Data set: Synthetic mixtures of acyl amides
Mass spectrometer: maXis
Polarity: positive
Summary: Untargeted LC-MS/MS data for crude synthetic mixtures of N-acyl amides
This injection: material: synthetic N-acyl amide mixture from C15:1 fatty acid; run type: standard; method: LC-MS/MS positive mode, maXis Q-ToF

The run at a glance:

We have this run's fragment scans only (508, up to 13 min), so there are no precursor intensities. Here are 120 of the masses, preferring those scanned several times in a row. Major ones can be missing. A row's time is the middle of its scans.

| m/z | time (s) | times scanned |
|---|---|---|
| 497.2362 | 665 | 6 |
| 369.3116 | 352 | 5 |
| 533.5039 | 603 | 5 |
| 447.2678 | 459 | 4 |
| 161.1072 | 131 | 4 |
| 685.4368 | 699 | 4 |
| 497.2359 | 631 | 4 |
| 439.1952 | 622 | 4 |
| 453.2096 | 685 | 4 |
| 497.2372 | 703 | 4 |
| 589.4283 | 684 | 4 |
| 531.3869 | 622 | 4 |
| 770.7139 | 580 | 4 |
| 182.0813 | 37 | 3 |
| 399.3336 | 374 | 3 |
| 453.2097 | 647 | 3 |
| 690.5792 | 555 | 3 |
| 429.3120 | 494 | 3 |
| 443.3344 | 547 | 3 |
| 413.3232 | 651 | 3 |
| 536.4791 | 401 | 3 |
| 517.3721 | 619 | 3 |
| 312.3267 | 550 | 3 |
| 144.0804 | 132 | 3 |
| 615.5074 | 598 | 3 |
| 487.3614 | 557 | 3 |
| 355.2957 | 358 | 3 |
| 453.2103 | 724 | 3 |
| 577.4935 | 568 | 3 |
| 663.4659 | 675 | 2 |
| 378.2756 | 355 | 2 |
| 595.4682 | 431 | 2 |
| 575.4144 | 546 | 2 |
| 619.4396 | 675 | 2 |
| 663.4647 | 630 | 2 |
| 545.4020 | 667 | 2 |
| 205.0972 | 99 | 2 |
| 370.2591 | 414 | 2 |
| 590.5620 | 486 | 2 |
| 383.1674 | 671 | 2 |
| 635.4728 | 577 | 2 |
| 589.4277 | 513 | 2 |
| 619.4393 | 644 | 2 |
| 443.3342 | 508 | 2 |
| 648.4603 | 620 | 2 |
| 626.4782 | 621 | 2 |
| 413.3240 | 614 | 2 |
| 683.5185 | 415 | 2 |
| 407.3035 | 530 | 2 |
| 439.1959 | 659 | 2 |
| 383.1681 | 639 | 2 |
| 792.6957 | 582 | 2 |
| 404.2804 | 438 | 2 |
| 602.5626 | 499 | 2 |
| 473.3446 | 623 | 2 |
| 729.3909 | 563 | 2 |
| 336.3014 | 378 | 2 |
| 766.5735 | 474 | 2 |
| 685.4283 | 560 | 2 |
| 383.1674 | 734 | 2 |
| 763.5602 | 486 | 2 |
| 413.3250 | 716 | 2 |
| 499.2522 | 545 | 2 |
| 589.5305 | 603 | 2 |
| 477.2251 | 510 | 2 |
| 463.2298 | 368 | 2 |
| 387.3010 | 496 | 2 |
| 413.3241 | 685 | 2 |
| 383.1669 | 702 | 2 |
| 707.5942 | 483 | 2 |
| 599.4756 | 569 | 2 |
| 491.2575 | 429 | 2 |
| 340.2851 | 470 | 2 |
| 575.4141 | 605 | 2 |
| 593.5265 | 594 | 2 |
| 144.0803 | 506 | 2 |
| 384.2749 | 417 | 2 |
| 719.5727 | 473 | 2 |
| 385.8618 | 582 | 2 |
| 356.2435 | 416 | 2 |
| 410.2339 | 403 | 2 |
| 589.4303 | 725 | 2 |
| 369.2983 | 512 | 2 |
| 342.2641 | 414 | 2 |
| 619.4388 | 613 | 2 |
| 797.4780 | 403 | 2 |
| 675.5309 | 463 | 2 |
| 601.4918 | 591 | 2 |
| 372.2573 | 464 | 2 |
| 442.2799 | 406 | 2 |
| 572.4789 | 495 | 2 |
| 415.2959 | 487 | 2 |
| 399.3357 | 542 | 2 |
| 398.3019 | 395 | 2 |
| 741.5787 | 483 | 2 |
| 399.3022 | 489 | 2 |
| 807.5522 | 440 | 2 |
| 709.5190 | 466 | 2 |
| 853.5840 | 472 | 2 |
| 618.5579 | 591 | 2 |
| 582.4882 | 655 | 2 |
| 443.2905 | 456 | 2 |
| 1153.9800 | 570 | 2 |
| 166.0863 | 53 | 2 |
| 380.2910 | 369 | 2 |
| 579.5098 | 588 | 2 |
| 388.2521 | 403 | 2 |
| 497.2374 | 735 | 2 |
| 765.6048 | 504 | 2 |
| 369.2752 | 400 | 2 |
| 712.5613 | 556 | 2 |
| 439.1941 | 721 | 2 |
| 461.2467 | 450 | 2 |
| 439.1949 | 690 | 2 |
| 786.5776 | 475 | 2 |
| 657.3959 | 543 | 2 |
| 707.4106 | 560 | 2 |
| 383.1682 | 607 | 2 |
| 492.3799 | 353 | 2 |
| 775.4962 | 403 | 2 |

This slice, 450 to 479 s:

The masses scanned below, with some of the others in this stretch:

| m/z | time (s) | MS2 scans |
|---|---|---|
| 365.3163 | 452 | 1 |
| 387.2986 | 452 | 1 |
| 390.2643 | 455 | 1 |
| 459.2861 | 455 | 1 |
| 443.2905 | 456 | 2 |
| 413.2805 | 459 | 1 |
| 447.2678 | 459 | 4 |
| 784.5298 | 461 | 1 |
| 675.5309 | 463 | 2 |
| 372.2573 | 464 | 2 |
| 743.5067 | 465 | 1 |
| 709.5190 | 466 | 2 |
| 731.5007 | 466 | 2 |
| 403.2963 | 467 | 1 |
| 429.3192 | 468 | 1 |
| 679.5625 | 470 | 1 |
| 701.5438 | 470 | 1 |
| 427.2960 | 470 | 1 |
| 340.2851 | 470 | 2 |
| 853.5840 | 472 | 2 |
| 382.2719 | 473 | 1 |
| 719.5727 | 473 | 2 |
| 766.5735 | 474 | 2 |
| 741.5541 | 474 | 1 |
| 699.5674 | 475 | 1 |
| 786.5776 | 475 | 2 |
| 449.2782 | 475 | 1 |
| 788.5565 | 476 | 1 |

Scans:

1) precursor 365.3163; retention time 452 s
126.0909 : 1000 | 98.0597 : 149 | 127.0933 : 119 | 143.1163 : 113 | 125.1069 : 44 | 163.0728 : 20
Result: The ion is C22H41N2O2+. Confidence 0.93.

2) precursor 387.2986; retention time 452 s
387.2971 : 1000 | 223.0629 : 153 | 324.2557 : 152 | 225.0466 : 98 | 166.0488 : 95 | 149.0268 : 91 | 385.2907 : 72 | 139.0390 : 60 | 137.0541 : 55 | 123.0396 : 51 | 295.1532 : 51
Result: The ion is C22H40N2NaO2+. Another ion of the same compound would help confirm this.

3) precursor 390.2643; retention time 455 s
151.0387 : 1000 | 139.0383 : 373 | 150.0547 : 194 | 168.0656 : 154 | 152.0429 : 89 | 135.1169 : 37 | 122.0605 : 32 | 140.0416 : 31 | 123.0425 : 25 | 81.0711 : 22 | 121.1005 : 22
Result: Level 3: related to FA 15:1 amide of dopamine, with +O -H2 (+13.9793 Da). So [M+H]+ of C23H35NO4. The formula is firmer than the structure.

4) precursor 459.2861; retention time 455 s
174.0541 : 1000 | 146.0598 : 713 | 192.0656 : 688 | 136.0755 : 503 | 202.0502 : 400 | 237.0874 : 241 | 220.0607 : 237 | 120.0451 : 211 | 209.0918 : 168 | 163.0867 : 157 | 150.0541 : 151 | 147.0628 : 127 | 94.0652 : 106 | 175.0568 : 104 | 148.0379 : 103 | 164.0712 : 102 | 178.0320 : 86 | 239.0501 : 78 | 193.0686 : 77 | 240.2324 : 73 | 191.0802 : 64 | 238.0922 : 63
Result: Best ion formula, uncertain: C26H39N2O5+. Confidence 0.56.

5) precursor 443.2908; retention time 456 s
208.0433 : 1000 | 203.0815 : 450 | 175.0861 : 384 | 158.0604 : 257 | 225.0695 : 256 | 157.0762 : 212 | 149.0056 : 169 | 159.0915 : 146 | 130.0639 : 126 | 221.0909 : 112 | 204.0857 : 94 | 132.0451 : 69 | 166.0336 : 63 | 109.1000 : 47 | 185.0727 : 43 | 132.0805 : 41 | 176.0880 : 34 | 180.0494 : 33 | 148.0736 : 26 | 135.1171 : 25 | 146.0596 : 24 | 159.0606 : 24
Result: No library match. Formula: undetermined. Small ions: 159.0915 C10H11N2+, 157.0762 C10H9N2+.

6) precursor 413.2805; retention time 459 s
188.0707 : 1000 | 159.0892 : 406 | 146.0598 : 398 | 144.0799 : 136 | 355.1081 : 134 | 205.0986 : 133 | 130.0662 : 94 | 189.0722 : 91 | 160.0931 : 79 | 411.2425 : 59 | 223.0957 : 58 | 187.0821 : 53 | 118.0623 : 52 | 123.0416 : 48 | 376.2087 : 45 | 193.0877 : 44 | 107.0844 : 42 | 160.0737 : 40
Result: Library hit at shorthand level: FA 14:1 amide of tryptophan | C25H36N2O3 | [M+H]+.

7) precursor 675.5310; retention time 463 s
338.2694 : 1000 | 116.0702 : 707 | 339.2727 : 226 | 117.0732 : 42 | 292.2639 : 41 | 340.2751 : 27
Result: The ion is C40H71N2O6+. Confidence 0.98.

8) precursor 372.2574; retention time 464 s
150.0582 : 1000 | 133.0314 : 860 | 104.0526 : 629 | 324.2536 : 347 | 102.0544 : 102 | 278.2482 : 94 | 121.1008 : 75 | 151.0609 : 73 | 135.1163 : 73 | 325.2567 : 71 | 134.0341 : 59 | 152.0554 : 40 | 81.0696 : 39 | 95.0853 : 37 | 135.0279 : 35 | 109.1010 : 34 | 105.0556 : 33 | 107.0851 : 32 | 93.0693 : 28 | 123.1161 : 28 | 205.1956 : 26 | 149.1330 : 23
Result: The ion is C20H38NO3S+. Confidence 1.00.

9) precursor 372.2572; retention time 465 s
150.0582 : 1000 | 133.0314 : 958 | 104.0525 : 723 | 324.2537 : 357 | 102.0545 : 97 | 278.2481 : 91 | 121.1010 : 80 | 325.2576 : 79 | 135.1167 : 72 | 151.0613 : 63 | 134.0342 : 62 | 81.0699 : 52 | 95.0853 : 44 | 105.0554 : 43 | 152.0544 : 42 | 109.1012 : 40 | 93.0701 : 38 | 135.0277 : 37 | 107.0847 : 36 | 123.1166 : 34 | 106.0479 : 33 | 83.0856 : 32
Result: The ion is C20H38NO3S+. Confidence 1.00. Class: Carboxylic acids and derivatives.

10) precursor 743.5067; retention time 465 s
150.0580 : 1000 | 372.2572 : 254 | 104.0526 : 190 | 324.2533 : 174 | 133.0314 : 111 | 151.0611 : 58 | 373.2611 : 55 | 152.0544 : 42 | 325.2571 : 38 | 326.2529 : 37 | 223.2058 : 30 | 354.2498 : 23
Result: C40H75N2O6S2+; most likely C20H37NO3S as [2M+H]+. No structure assigned. Another ion of the same compound would help confirm this. Confidence 0.81.

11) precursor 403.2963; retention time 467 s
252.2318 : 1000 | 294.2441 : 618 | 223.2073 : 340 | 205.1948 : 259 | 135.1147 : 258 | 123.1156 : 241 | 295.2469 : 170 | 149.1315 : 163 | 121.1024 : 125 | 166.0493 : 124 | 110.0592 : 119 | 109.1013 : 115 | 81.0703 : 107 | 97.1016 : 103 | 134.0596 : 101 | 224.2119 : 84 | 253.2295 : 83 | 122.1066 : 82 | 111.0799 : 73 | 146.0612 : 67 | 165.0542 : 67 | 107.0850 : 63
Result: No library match. Formula: undetermined. Small ions: 111.0799 C7H11O+, 109.1013 C8H13+, 107.0850 C8H11+, 81.0703 C6H9+.

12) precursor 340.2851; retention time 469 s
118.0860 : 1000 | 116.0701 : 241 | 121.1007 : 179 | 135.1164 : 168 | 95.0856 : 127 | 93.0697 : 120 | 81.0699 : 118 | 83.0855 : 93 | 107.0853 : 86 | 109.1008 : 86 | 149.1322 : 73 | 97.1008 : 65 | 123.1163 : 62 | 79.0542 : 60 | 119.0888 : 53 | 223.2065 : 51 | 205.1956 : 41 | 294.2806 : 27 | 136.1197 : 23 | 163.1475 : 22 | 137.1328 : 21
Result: The ion is C20H38NO3+. Confidence 1.00.

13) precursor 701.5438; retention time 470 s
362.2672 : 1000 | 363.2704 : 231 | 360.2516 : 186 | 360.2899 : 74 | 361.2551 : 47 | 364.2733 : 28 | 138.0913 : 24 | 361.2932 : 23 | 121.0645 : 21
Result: The ion is C40H74N2NaO6+. Another ion of the same compound would help confirm this. Confidence 0.95.

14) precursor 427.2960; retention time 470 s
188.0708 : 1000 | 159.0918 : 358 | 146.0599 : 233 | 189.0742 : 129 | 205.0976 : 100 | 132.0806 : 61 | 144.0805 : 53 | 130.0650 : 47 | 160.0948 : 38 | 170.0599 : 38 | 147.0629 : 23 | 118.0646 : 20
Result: The ion is C26H39N2O3+. Confidence 1.00.

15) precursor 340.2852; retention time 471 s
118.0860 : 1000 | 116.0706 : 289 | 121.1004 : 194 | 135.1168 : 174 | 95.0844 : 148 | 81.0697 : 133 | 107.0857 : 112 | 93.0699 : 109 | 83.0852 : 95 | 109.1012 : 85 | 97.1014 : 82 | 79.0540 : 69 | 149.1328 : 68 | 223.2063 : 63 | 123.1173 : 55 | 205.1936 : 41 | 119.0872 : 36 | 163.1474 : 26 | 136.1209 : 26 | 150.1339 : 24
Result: The ion is C20H38NO3+. Confidence 1.00. Class: Carboxylic acids and derivatives.

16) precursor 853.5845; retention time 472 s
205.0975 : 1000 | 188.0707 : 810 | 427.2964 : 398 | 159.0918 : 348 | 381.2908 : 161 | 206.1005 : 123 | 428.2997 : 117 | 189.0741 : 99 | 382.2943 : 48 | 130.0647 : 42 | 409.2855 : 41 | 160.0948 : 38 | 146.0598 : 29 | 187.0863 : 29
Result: C52H77N4O6+; most likely C26H38N2O3 as [2M+H]+. No structure assigned. Another ion of the same compound would help confirm this. Confidence 0.84.

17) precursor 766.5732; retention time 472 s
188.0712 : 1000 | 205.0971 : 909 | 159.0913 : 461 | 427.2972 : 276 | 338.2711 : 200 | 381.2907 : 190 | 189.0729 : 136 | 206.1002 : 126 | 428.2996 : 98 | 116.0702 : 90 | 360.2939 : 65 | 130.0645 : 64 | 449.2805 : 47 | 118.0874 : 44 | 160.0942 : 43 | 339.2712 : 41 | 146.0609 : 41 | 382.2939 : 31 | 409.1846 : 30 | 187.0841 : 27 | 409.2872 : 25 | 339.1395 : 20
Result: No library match. Formula: undetermined. Small ions: 159.0913 C10H11N2+, 130.0645 C9H8N+, 116.0702 C5H10NO2+. Often a marker: 159.0913 (tryptophan immonium); isomers are possible.

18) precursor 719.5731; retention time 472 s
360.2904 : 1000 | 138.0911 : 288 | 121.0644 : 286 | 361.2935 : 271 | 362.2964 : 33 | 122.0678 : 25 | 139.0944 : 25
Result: The ion is C46H75N2O4+.

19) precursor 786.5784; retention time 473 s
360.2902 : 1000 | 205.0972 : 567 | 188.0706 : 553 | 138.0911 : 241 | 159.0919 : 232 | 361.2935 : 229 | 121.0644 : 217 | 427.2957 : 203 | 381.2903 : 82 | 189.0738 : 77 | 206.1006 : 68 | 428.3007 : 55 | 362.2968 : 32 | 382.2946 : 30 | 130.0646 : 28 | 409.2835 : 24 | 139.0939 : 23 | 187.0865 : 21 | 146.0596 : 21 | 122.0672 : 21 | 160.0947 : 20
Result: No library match. Formula: undetermined. Small ions: 138.0911 C8H12NO+, 121.0644 C8H9O+.

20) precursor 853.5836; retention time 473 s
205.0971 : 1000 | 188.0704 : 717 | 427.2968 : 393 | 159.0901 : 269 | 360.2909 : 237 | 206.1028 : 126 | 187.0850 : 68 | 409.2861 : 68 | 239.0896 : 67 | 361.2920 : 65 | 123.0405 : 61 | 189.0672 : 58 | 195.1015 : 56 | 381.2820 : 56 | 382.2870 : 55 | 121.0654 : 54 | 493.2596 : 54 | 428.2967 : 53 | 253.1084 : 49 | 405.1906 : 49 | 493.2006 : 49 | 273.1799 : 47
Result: Best ion formula, uncertain: C52H77N4O6+. Another ion of the same compound would help confirm this. Confidence 0.64.

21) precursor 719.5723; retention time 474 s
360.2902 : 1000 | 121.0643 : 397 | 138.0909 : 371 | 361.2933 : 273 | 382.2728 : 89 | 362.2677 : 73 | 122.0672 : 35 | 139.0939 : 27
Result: The ion is C46H75N2O4+. Confidence 0.97.

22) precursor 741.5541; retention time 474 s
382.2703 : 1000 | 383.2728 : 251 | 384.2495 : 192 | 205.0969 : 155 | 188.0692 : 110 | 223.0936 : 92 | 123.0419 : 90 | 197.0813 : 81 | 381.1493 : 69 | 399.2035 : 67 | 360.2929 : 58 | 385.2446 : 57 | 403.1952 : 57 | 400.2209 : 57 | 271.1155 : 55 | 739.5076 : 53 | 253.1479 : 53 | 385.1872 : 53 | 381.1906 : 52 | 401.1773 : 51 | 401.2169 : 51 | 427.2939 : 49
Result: The ion is C46H74N2NaO4+. Another ion of the same compound would help confirm this. Confidence 0.95.

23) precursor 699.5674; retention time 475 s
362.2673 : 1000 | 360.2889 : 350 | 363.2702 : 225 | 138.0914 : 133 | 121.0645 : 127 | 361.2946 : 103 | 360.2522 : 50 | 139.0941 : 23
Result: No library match. Formula: undetermined. Small ions: 138.0914 C8H12NO+, 121.0645 C8H9O+.

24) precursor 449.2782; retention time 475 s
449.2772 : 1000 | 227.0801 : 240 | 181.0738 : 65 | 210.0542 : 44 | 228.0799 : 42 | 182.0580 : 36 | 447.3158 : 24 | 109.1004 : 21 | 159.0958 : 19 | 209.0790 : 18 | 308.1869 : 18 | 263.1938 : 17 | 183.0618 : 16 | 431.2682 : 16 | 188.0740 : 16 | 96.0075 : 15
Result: Appears at about the same time as scan 16, and the two masses fit one molecule, C26H38N2O3, as [2M+H]+ there and [M+Na]+ here. That would make the ion C26H38N2NaO3+.

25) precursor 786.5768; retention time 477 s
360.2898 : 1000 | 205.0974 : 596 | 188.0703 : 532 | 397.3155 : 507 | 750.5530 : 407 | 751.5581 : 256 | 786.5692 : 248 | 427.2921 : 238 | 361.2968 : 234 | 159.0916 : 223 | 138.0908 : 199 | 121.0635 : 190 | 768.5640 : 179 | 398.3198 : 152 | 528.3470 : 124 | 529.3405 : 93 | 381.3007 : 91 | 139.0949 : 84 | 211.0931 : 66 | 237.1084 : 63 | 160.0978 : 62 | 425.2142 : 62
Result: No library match. Formula: undetermined. Losses from the precursor: H2O to 768.5640, 2 H2O to 750.5530. Small ions: 159.0916 C10H11N2+, 138.0908 C8H12NO+. Often a marker: 159.0916 (tryptophan immonium); isomers are possible.

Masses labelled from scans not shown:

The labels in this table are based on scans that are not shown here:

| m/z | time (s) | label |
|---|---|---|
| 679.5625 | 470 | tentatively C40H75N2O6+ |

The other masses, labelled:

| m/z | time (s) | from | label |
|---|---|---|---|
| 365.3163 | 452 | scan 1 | C22H41N2O2+ |
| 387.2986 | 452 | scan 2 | probably C22H40N2NaO2+ |
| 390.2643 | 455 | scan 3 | probably C23H35NO4 [M+H]+ |
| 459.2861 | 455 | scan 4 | tentatively C26H39N2O5+ |
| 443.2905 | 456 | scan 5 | unlabelled |
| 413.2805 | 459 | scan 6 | putatively FA 14:1 amide of tryptophan, C25H36N2O3 [M+H]+ |
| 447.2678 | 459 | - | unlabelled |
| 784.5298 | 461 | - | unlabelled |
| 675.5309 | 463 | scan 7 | C40H71N2O6+ |
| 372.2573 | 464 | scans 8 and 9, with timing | probably [M+H]+ of the molecule that gives 743.5067 (C20H37NO3S) |
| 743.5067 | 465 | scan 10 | probably C20H37NO3S [2M+H]+ |
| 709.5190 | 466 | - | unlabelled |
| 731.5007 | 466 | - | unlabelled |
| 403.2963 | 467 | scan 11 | unlabelled |
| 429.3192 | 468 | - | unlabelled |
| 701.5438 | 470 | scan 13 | probably C40H74N2NaO6+ |
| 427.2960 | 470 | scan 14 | C26H39N2O3+ |
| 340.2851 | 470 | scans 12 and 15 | C20H38NO3+ |
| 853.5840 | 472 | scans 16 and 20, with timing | probably [2M+H]+ of the molecule that gives 449.2782 (C26H38N2O3) |
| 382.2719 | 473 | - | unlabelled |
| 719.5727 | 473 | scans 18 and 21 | probably C46H75N2O4+ |
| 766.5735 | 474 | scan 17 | unlabelled |
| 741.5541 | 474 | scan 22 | probably C46H74N2NaO4+ |
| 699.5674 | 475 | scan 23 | unlabelled |
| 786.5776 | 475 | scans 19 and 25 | unlabelled |
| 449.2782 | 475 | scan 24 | probably C26H38N2O3 [M+Na]+ |
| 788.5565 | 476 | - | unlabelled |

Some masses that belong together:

- At 465 s, 2 masses probably come from one molecule, C20H37NO3S: 743.5067 [2M+H]+ and 372.2573 [M+H]+.
- At 475 s, 2 masses probably come from one molecule, C26H38N2O3: 449.2782 [M+Na]+ and 853.5840 [2M+H]+.